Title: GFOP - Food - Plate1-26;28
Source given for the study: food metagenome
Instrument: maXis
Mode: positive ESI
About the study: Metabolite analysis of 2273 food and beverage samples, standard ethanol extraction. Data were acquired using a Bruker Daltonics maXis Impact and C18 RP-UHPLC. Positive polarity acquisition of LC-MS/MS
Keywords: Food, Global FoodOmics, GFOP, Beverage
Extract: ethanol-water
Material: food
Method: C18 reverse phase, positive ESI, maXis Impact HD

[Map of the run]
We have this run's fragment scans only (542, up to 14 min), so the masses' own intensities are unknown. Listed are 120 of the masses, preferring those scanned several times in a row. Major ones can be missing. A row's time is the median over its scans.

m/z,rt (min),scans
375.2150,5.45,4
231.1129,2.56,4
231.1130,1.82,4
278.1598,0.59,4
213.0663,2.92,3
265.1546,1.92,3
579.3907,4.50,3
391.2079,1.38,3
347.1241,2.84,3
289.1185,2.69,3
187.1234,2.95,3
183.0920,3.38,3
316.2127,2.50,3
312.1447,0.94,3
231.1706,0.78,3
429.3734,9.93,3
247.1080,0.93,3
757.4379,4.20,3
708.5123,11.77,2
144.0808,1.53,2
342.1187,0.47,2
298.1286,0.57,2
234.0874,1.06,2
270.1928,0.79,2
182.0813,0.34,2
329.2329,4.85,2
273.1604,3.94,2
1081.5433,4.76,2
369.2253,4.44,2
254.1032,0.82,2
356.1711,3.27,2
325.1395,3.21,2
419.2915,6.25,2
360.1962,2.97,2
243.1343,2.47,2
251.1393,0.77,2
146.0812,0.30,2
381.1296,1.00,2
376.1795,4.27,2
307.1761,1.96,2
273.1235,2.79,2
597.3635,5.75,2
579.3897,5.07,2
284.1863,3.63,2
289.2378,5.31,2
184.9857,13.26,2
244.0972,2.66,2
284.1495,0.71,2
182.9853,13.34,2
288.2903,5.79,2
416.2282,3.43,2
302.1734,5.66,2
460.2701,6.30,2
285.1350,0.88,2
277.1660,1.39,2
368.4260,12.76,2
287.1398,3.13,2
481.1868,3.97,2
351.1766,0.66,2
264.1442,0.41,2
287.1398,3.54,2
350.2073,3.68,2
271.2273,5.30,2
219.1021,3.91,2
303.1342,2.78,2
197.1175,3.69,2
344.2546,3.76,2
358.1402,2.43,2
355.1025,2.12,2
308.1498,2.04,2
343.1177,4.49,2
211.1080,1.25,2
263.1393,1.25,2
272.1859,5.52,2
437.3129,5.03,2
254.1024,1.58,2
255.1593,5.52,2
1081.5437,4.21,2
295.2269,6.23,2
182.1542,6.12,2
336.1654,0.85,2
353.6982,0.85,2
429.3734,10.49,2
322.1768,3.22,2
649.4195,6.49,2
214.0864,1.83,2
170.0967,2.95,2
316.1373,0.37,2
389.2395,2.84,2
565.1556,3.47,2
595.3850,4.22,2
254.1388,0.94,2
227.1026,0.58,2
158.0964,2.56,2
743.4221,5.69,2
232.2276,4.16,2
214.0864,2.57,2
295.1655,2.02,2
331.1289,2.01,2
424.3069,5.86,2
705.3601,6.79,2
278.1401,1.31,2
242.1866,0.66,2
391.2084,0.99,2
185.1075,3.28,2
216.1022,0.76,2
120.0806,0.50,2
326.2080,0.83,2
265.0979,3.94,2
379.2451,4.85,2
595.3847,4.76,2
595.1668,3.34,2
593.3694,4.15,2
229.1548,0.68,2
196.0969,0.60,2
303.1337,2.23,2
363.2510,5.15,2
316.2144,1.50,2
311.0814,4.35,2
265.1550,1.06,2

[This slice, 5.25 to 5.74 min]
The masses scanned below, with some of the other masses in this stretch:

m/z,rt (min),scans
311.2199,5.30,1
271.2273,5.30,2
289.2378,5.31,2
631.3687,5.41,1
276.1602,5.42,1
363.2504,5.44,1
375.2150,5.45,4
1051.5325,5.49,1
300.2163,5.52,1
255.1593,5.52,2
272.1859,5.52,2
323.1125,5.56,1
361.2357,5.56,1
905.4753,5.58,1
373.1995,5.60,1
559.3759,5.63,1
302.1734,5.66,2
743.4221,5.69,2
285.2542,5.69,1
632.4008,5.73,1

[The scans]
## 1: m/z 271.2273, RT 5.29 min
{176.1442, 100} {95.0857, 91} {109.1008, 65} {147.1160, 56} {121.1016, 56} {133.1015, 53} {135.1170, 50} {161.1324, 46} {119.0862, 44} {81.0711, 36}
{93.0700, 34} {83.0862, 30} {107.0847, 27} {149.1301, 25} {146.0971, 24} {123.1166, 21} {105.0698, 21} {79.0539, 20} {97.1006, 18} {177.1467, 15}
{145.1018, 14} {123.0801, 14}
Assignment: Ion formula probably C16H31O3+. (p = 0.55).
Fragment ions:
m/z 79.0539 C6H7+
m/z 83.0862 C6H11+ (loss of C10H20O3)
m/z 93.0700 C7H9+
m/z 95.0857 C7H11+ (loss of C9H20O3)
m/z 97.1006 C7H13+ (loss of C9H18O3)
m/z 105.0698 C8H9+
m/z 107.0847 C8H11+
m/z 109.1008 C8H13+ (loss of C8H18O3)
m/z 119.0862 C9H11+
m/z 121.1016 C9H13+
m/z 123.0801 C8H11O+
m/z 123.1166 C9H15+ (loss of C7H16O3)
m/z 133.1015 C10H13+
m/z 135.1170 C10H15+
m/z 145.1018 C11H13+
m/z 147.1160 C11H15+
Chance of each structure for C16H30O3 [M+H]+:
CC1(O)CCC2C(C)(C)C(O)CCC2(C)C1CCO (0.22)
something else (0.78)

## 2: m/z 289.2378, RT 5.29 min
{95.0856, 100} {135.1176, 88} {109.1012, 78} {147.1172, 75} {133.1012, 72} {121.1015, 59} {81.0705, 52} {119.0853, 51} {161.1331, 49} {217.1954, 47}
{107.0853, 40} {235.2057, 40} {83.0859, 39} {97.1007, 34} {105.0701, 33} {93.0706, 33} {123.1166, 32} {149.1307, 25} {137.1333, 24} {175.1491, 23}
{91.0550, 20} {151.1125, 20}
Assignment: C16H33O4+; most likely C16H32O4 as [M+H]+. No structure assigned. (p = 1.00).
Fragment ions:
m/z 81.0705 C6H9+
m/z 83.0859 C6H11+
m/z 91.0550 C7H7+
m/z 93.0706 C7H9+
m/z 95.0856 C7H11+
m/z 97.1007 C7H13+ (loss of C9H20O4)
m/z 105.0701 C8H9+
m/z 107.0853 C8H11+
m/z 109.1012 C8H13+
m/z 119.0853 C9H11+
m/z 121.1015 C9H13+
m/z 123.1166 C9H15+
m/z 133.1012 C10H13+
m/z 135.1176 C10H15+
m/z 137.1333 C10H17+
m/z 147.1172 C11H15+
m/z 151.1125 C10H15O+
m/z 175.1491 C13H19+
m/z 217.1954 C16H25+
m/z 235.2057 C16H27O+ (loss of 3 H2O)
Chance of each structure for C16H32O4 [M+H]+:
9,16-dihydroxy-palmitic acid, O=C(O)CCCCCCCC(O)CCCCCCCO (0.06)
10,16-dihydroxyhexadecanoic acid, O=C(O)CCCCCCCCC(O)CCCCCCO (0.05)
8,16-dihydroxyhexadecanoic acid, O=C(O)CCCCCCC(O)CCCCCCCCO (0.04)
something else (0.85)

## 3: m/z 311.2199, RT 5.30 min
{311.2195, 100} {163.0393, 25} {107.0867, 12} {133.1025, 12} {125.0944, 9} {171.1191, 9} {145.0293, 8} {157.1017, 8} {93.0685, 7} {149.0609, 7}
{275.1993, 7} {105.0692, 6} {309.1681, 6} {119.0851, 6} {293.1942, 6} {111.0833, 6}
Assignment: Appears at about the same time as scan 2, and together they fit one molecule, C16H32O4, as [M+H]+ there and [M+Na]+ here. That would make the ion C16H32NaO4+.

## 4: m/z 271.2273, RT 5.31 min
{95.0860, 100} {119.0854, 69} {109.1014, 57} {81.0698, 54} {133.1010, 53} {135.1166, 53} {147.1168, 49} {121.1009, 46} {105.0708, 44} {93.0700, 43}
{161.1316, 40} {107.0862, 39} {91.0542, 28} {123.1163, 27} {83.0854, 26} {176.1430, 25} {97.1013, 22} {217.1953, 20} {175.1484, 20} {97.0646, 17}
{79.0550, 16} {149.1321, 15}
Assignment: Comes out with scan 2, and together they fit one molecule, C16H32O4, as [M+H]+ there and [M+H-H2O]+ here. So this ion is probably C16H31O3+.
Fragment ions:
m/z 79.0550 C6H7+
m/z 81.0698 C6H9+ (loss of C10H22O3)
m/z 83.0854 C6H11+ (loss of C10H20O3)
m/z 91.0542 C7H7+
m/z 93.0700 C7H9+
m/z 95.0860 C7H11+ (loss of C9H20O3)
m/z 97.1013 C7H13+ (loss of C9H18O3)
m/z 105.0708 C8H9+
m/z 107.0862 C8H11+
m/z 109.1014 C8H13+ (loss of C8H18O3)
m/z 119.0854 C9H11+
m/z 121.1009 C9H13+
m/z 123.1163 C9H15+ (loss of C7H16O3)
m/z 133.1010 C10H13+
m/z 135.1166 C10H15+
m/z 147.1168 C11H15+
m/z 149.1321 C11H17+
m/z 175.1484 C13H19+
m/z 217.1953 C16H25+ (loss of 3 H2O)

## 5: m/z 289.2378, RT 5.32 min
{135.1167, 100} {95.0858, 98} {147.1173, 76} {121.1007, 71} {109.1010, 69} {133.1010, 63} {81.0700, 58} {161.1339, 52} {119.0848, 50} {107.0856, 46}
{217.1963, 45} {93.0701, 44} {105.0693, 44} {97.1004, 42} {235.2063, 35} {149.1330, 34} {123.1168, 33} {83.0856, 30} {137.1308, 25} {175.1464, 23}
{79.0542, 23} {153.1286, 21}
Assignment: C16H33O4+; most likely C16H32O4 as [M+H]+. No structure assigned. (p = 1.00).
Fragment ions:
m/z 79.0542 C6H7+
m/z 81.0700 C6H9+
m/z 83.0856 C6H11+
m/z 93.0701 C7H9+
m/z 95.0858 C7H11+
m/z 97.1004 C7H13+ (loss of C9H20O4)
m/z 105.0693 C8H9+
m/z 107.0856 C8H11+
m/z 109.1010 C8H13+
m/z 119.0848 C9H11+
m/z 121.1007 C9H13+
m/z 123.1168 C9H15+
m/z 133.1010 C10H13+
m/z 135.1167 C10H15+
m/z 147.1173 C11H15+
m/z 149.1330 C11H17+
m/z 235.2063 C16H27O+ (loss of 3 H2O)
Chance of each structure for C16H32O4 [M+H]+:
9,16-dihydroxy-palmitic acid, O=C(O)CCCCCCCC(O)CCCCCCCO (0.06)
10,16-dihydroxyhexadecanoic acid, O=C(O)CCCCCCCCC(O)CCCCCCO (0.05)
8,16-dihydroxyhexadecanoic acid, O=C(O)CCCCCCC(O)CCCCCCCCO (0.04)
something else (0.85)

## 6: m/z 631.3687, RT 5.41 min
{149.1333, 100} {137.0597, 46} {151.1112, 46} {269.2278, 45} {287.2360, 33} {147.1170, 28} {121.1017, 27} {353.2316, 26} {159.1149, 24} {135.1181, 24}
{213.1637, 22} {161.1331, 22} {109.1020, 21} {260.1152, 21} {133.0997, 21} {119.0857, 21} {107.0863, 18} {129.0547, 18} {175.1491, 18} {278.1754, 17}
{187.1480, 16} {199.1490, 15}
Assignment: C32H55O12+; most likely C32H54O12 as [M+H]+. No structure assigned. (p = 0.74). Likely class: Prenol lipids.
Fragment ions:
m/z 107.0863 C8H11+
m/z 109.1020 C8H13+
m/z 119.0857 C9H11+
m/z 121.1017 C9H13+
m/z 129.0547 C6H9O3+
m/z 147.1170 C11H15+
m/z 149.1333 C11H17+
m/z 151.1112 C10H15O+
m/z 161.1331 C12H17+
m/z 175.1491 C13H19+
m/z 187.1480 C14H19+
m/z 199.1490 C15H19+
m/z 213.1637 C16H21+
m/z 287.2360 C20H31O+
m/z 353.2316 C20H33O5+

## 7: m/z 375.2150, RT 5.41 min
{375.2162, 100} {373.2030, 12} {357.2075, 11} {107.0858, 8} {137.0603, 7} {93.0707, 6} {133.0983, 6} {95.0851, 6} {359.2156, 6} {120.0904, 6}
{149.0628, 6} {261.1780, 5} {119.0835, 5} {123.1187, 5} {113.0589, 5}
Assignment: C20H32NaO5+; most likely C20H32O5 as [M+Na]+. No structure assigned. (p = 0.83).
Fragment ions:
m/z 93.0707 C7H9+
m/z 95.0851 C7H11+
m/z 107.0858 C8H11+
m/z 113.0589 C6H9O2+
m/z 375.2162 C20H32NaO5+ (precursor)
Chance of each structure for C20H32O5 [M+Na]+:
15-keto Prostaglandin E1, CCCCCC(=O)C=CC1C(O)CC(=O)C1CCCCCCC(=O)O (0.33)
something else (0.67)

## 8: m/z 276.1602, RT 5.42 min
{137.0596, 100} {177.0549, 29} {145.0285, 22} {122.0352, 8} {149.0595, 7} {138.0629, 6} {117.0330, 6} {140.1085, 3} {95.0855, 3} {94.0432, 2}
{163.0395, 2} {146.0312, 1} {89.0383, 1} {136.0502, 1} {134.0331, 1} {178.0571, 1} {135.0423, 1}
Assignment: Ion formula C16H22NO3+; adduct and structure open. (p = 0.97).
Fragment ions:
m/z 117.0330 C8H5O+ (loss of C8H17NO2)
m/z 145.0285 C9H5O2+ (loss of C7H17NO)
m/z 149.0595 C9H9O2+ (loss of C7H13NO)
m/z 177.0549 C10H9O3+ (loss of C6H13N)

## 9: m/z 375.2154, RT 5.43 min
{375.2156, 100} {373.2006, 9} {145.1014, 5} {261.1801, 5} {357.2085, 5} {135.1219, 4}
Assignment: C20H32NaO5+; most likely C20H32O5 as [M+Na]+. No structure assigned.

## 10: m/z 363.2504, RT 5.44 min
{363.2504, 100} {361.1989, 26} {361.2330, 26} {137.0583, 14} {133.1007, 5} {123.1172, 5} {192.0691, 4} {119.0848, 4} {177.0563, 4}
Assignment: Low-mass fragments fit 133.1007 C10H13+, 123.1172 C9H15+.

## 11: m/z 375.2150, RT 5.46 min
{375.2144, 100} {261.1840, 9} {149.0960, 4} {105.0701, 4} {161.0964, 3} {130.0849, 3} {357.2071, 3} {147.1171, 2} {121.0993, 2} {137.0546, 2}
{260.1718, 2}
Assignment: C20H32NaO5+; most likely C20H32O5 as [M+Na]+. No structure assigned.

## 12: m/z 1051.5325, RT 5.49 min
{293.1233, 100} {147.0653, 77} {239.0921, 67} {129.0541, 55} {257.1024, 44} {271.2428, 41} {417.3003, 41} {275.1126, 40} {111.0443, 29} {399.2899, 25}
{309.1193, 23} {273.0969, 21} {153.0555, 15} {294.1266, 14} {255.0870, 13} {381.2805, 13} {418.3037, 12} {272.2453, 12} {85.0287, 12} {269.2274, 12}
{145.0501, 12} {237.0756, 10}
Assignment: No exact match. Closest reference: Capsianoside ii, C=CC(C)(CCC=C(C)CCC=C(C)CCC=C(C)COC1OC(C)C(O)C(OC2OC(COC3OC(C)C(O)C(O)C3O)C(O)C(O)C2O)C1O)OC1OC(CO)C(O)C(O)C1OC1OC(CO)C(O)C(O)C1O ([M+H]+ 1085.5374), shifted by -34.0055 (-H2O2). That gives C50H82O23 ([M+H]+). Treat the relationship as a lead only.
Fragment ions:
m/z 85.0287 C4H5O2+
m/z 111.0443 C6H7O2+
m/z 129.0541 C6H9O3+
m/z 145.0501 C6H9O4+
m/z 147.0653 C6H11O4+
m/z 153.0555 C8H9O3+
m/z 237.0756 C12H13O5+
m/z 239.0921 C12H15O5+
m/z 255.0870 C12H15O6+
m/z 257.1024 C12H17O6+
m/z 271.2428 C20H31+
m/z 273.0969 C12H17O7+
m/z 275.1126 C12H19O7+
m/z 293.1233 C12H21O8+
m/z 309.1193 C12H21O9+
m/z 399.2899 C26H39O3+
m/z 417.3003 C26H41O4+

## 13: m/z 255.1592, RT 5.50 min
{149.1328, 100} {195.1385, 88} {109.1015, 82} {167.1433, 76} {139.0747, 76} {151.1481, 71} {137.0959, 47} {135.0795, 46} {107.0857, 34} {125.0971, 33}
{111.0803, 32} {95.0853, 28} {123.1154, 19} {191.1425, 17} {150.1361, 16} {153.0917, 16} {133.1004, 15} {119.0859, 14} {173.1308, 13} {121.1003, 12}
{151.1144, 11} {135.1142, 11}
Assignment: Ion formula C14H23O4+; adduct and structure open. (p = 1.00).
Fragment ions:
m/z 95.0853 C7H11+ (loss of C7H12O4)
m/z 107.0857 C8H11+ (loss of C6H12O4)
m/z 109.1015 C8H13+ (loss of C6H10O4)
m/z 111.0803 C7H11O+ (loss of C7H12O3)
m/z 119.0859 C9H11+ (loss of C5H12O4)
m/z 121.1003 C9H13+ (loss of C5H10O4)
m/z 125.0971 C8H13O+ (loss of C6H10O3)
m/z 133.1004 C10H13+ (loss of C4H10O4)
m/z 135.0795 C9H11O+ (loss of C5H12O3)
m/z 137.0959 C9H13O+ (loss of C5H10O3)
m/z 139.0747 C8H11O2+ (loss of C6H12O2)
m/z 149.1328 C11H17+ (loss of C3H6O4)
m/z 151.1481 C11H19+ (loss of C3H4O4)
m/z 153.0917 C9H13O2+ (loss of C5H10O2)
m/z 167.1433 C11H19O+ (loss of C3H4O3)
m/z 191.1425 C13H19O+ (loss of CH2O2 + H2O)
m/z 195.1385 C12H19O2+ (loss of C2H4O2)

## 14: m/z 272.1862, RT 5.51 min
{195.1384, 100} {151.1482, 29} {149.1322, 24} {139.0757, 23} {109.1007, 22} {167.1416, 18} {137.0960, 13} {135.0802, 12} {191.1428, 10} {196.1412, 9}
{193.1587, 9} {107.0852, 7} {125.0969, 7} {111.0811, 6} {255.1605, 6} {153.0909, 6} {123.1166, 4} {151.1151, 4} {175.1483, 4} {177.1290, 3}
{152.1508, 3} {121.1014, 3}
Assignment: C14H26NO4+; most likely C14H22O4 as [M+NH4]+. No structure assigned. (p = 0.97).
Fragment ions:
m/z 107.0852 C8H11+ (loss of C6H15NO4)
m/z 109.1007 C8H13+ (loss of C6H13NO4)
m/z 111.0811 C7H11O+ (loss of C7H15NO3)
m/z 123.1166 C9H15+ (loss of C5H11NO4)
m/z 125.0969 C8H13O+ (loss of C6H13NO3)
m/z 135.0802 C9H11O+
m/z 137.0960 C9H13O+ (loss of C5H13NO3)
m/z 139.0757 C8H11O2+ (loss of C6H15NO2)
m/z 149.1322 C11H17+ (loss of C3H9NO4)
m/z 151.1482 C11H19+ (loss of C3H7NO4)
m/z 153.0909 C9H13O2+ (loss of C5H13NO2)
m/z 191.1428 C13H19O+
m/z 193.1587 C13H21O+ (loss of CH5NO3)
m/z 195.1384 C12H19O2+ (loss of C2H7NO2)

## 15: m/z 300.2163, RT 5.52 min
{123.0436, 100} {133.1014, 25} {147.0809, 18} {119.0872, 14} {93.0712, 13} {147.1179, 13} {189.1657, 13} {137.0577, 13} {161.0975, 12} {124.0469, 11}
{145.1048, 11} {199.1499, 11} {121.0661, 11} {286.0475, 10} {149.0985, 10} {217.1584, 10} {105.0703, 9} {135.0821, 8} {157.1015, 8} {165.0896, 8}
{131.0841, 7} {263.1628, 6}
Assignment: Unassigned.

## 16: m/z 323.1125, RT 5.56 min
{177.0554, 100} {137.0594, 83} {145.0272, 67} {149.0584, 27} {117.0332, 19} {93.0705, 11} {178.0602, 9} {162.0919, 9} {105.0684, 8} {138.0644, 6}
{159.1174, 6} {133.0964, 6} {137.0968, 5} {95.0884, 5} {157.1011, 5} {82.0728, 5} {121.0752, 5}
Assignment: Precursor loses C6H10O4 to 177.0554. Low-mass fragments fit 159.1174 C12H15+, 137.0968 C9H13O+, 93.0705 C7H9+.

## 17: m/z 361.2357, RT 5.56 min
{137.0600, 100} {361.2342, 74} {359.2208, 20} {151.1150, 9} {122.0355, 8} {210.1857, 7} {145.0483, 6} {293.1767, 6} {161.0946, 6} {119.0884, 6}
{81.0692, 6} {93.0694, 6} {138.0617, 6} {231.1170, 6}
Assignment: Ion formula probably C20H34NaO4+. (p = 0.72).
Fragment ions:
m/z 81.0692 C6H9+
m/z 93.0694 C7H9+
m/z 161.0946 C9H14NaO+
m/z 361.2342 C20H34NaO4+ (precursor)

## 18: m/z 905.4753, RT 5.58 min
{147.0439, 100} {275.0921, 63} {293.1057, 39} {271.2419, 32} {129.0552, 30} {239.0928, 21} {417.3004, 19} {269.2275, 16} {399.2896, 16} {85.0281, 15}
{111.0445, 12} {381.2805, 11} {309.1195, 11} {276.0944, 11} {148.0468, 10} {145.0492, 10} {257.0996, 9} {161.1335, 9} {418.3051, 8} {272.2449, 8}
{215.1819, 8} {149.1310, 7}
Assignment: Ion formula probably C44H73O19+. (p = 0.80).
Fragment ions:
m/z 85.0281 C4H5O2+
m/z 111.0445 C6H7O2+
m/z 129.0552 C6H9O3+
m/z 145.0492 C6H9O4+
m/z 147.0439 C9H7O2+
m/z 161.1335 C12H17+
m/z 269.2275 C20H29+
m/z 271.2419 C20H31+
m/z 275.0921 C15H15O5+
m/z 381.2805 C26H37O2+
m/z 399.2896 C26H39O3+
m/z 417.3004 C26H41O4+

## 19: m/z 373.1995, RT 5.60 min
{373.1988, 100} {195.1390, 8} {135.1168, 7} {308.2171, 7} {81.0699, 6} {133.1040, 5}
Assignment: Ion formula C20H30NaO5+; adduct and structure open. (p = 0.93).
Fragment ions:
m/z 81.0699 C6H9+
m/z 135.1168 C10H15+
m/z 195.1390 C12H19O2+ (loss of C8H11NaO3)
m/z 373.1988 C20H30NaO5+ (precursor)

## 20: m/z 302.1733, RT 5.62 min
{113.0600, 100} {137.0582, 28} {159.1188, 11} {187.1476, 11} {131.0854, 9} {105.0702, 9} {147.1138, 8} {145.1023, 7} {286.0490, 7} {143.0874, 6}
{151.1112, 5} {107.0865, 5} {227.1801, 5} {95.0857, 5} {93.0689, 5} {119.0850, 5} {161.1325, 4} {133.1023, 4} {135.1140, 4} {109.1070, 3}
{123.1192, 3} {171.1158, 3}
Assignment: Ion formula probably C16H25NNaO3+. (p = 0.66).
Fragment ions:
m/z 95.0857 C7H11+
m/z 105.0702 C8H9+ (loss of C8H16NNaO3)
m/z 107.0865 C8H11+ (loss of C8H14NNaO3)
m/z 113.0600 C6H9O2+ (loss of C10H16NNaO)
m/z 119.0850 C9H11+ (loss of C7H14NNaO3)
m/z 131.0854 C10H11+ (loss of C6H14NNaO3)
m/z 151.1112 C10H15O+ (loss of C6H10NNaO2)
m/z 161.1325 C12H17+ (loss of C4H8NNaO3)
m/z 187.1476 C14H19+ (loss of C2H6NNaO3)
Chance of each structure for C16H25NO3 [M+Na]+:
N-vanillyloctanamide, CCCCCCCC(=O)NCc1ccc(O)c(OC)c1 (0.14)
something else (0.86)

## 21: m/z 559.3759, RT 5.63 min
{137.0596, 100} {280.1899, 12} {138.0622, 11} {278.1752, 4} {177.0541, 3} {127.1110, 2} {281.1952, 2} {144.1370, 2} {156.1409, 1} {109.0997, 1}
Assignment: Ion formula probably C32H51N2O6+. Another ion of the same compound would help confirm this. (p = 0.67).
Fragment ions:
m/z 278.1752 C16H24NO3+
m/z 280.1899 C16H26NO3+

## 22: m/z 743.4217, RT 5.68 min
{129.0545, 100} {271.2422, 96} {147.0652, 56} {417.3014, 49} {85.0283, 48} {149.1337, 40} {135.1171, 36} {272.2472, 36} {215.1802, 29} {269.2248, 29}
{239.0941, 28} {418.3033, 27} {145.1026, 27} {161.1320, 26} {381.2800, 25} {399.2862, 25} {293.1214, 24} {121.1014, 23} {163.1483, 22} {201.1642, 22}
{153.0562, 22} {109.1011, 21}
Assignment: C38H63O14+; most likely C38H62O14 as [M+H]+. No structure assigned. (p = 0.77). Likely class: Prenol lipids.
Fragment ions:
m/z 85.0283 C4H5O2+
m/z 109.1011 C8H13+
m/z 121.1014 C9H13+
m/z 129.0545 C6H9O3+
m/z 135.1171 C10H15+
m/z 147.0652 C6H11O4+
m/z 161.1320 C12H17+
m/z 163.1483 C12H19+
m/z 201.1642 C15H21+
m/z 215.1802 C16H23+
m/z 271.2422 C20H31+
m/z 381.2800 C26H37O2+
m/z 417.3014 C26H41O4+

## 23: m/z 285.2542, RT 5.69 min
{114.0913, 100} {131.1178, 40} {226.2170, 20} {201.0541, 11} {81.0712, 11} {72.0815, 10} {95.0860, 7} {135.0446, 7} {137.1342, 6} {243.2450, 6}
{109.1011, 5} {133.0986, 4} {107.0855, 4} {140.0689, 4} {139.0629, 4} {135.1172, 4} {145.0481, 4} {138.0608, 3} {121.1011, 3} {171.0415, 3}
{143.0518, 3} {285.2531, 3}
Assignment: C16H33N2O2+; most likely C16H32N2O2 as [M+H]+. No structure assigned. (p = 0.95).
Fragment ions:
m/z 72.0815 C4H10N+
m/z 95.0860 C7H11+ (loss of C9H22N2O2)
m/z 107.0855 C8H11+
m/z 109.1011 C8H13+ (loss of C8H20N2O2)
m/z 114.0913 C6H12NO+ (loss of C10H21NO)
m/z 131.1178 C6H15N2O+ (loss of C10H18O)
m/z 226.2170 C14H28NO+ (loss of C2H5NO)
m/z 285.2531 C16H33N2O2+ (precursor)
Chance of each structure for C16H32N2O2 [M+H]+:
CCCCCCCCCC(=O)NCCCCNC(C)=O (in silico) (0.21)
something else (0.79)

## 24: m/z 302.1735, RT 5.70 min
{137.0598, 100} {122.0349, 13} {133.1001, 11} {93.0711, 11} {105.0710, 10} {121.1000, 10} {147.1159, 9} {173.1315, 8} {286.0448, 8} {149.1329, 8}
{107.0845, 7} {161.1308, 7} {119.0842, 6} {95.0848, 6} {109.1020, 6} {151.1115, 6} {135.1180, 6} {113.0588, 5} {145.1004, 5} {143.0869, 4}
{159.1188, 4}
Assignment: [M+Na]+ of C16H25NO3; best candidate, uncertain: N-vanillyloctanamide, CCCCCCCC(=O)NCc1ccc(O)c(OC)c1. (p = 0.67).
Fragment ions:
m/z 95.0848 C7H11+
m/z 109.1020 C8H13+ (loss of C8H12NNaO3)
m/z 113.0588 C6H9O2+ (loss of C10H16NNaO)
m/z 145.1004 C11H13+ (loss of C5H12NNaO3)
m/z 149.1329 C11H17+ (loss of C5H8NNaO3)
m/z 151.1115 C10H15O+ (loss of C6H10NNaO2)
Chance of each structure for C16H25NO3 [M+Na]+:
N-vanillyloctanamide, CCCCCCCC(=O)NCc1ccc(O)c(OC)c1 (0.67)
something else (0.33)

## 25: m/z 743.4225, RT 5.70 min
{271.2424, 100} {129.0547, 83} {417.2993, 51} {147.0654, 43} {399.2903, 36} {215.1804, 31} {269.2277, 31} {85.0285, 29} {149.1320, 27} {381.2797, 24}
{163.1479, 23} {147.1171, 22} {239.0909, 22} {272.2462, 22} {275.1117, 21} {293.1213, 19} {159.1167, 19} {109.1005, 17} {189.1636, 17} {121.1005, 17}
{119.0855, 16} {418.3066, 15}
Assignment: C38H63O14+; most likely C38H62O14 as [M+H]+. No structure assigned. (p = 0.77). Likely class: Prenol lipids.
Fragment ions:
m/z 85.0285 C4H5O2+
m/z 109.1005 C8H13+
m/z 119.0855 C9H11+
m/z 121.1005 C9H13+
m/z 129.0547 C6H9O3+
m/z 147.0654 C6H11O4+
m/z 147.1171 C11H15+
m/z 149.1320 C11H17+
m/z 159.1167 C12H15+
m/z 163.1479 C12H19+
m/z 189.1636 C14H21+
m/z 215.1804 C16H23+
m/z 239.0909 C12H15O5+
m/z 271.2424 C20H31+
m/z 275.1117 C12H19O7+
m/z 381.2797 C26H37O2+
m/z 399.2903 C26H39O3+
m/z 417.2993 C26H41O4+
m/z 418.3066 C26H42O4+•

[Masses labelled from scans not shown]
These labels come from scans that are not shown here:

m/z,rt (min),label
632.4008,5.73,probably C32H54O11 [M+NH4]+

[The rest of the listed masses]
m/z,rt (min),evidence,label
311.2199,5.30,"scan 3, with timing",probably [M+Na]+ of the molecule that gives 289.2378 (C16H32O4)
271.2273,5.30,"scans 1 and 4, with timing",probably [M+H-H2O]+ of the molecule that gives 289.2378 (C16H32O4)
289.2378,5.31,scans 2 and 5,probably C16H32O4 [M+H]+
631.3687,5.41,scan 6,probably C32H54O12 [M+H]+
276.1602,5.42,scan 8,C16H22NO3+
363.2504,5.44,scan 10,unknown
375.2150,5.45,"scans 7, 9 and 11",probably C20H32O5 [M+Na]+
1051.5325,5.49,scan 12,probably C50H82O23 [M+H]+
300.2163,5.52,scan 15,unknown
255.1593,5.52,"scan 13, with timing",probably [M+H]+ of the molecule that gives 272.1859 (C14H22O4)
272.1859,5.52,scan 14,probably C14H22O4 [M+NH4]+
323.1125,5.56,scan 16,unknown
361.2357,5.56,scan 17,tentatively C20H34NaO4+
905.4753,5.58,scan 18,tentatively C44H73O19+
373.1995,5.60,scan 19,C20H30NaO5+
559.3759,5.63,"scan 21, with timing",probably [2M+H]+ of the molecule that gives 302.1734 (tentatively N-vanillyloctanamide)
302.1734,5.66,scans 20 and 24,"tentatively N-vanillyloctanamide, C16H25NO3 [M+Na]+"
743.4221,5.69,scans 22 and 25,probably C38H62O14 [M+H]+
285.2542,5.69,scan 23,probably C16H32N2O2 [M+H]+

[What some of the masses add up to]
- At 5.31 min, 3 masses probably come from one molecule, C16H32O4: 289.2378 [M+H]+, 311.2199 [M+Na]+ and 271.2273 [M+H-H2O]+.
- At 5.52 min, 2 masses probably come from one molecule, C14H22O4: 272.1859 [M+NH4]+ and 255.1593 [M+H]+.
- At 5.66 min, 2 masses probably come from one molecule, tentatively N-vanillyloctanamide (C16H25NO3): 302.1734 [M+Na]+ and 559.3759 [2M+H]+.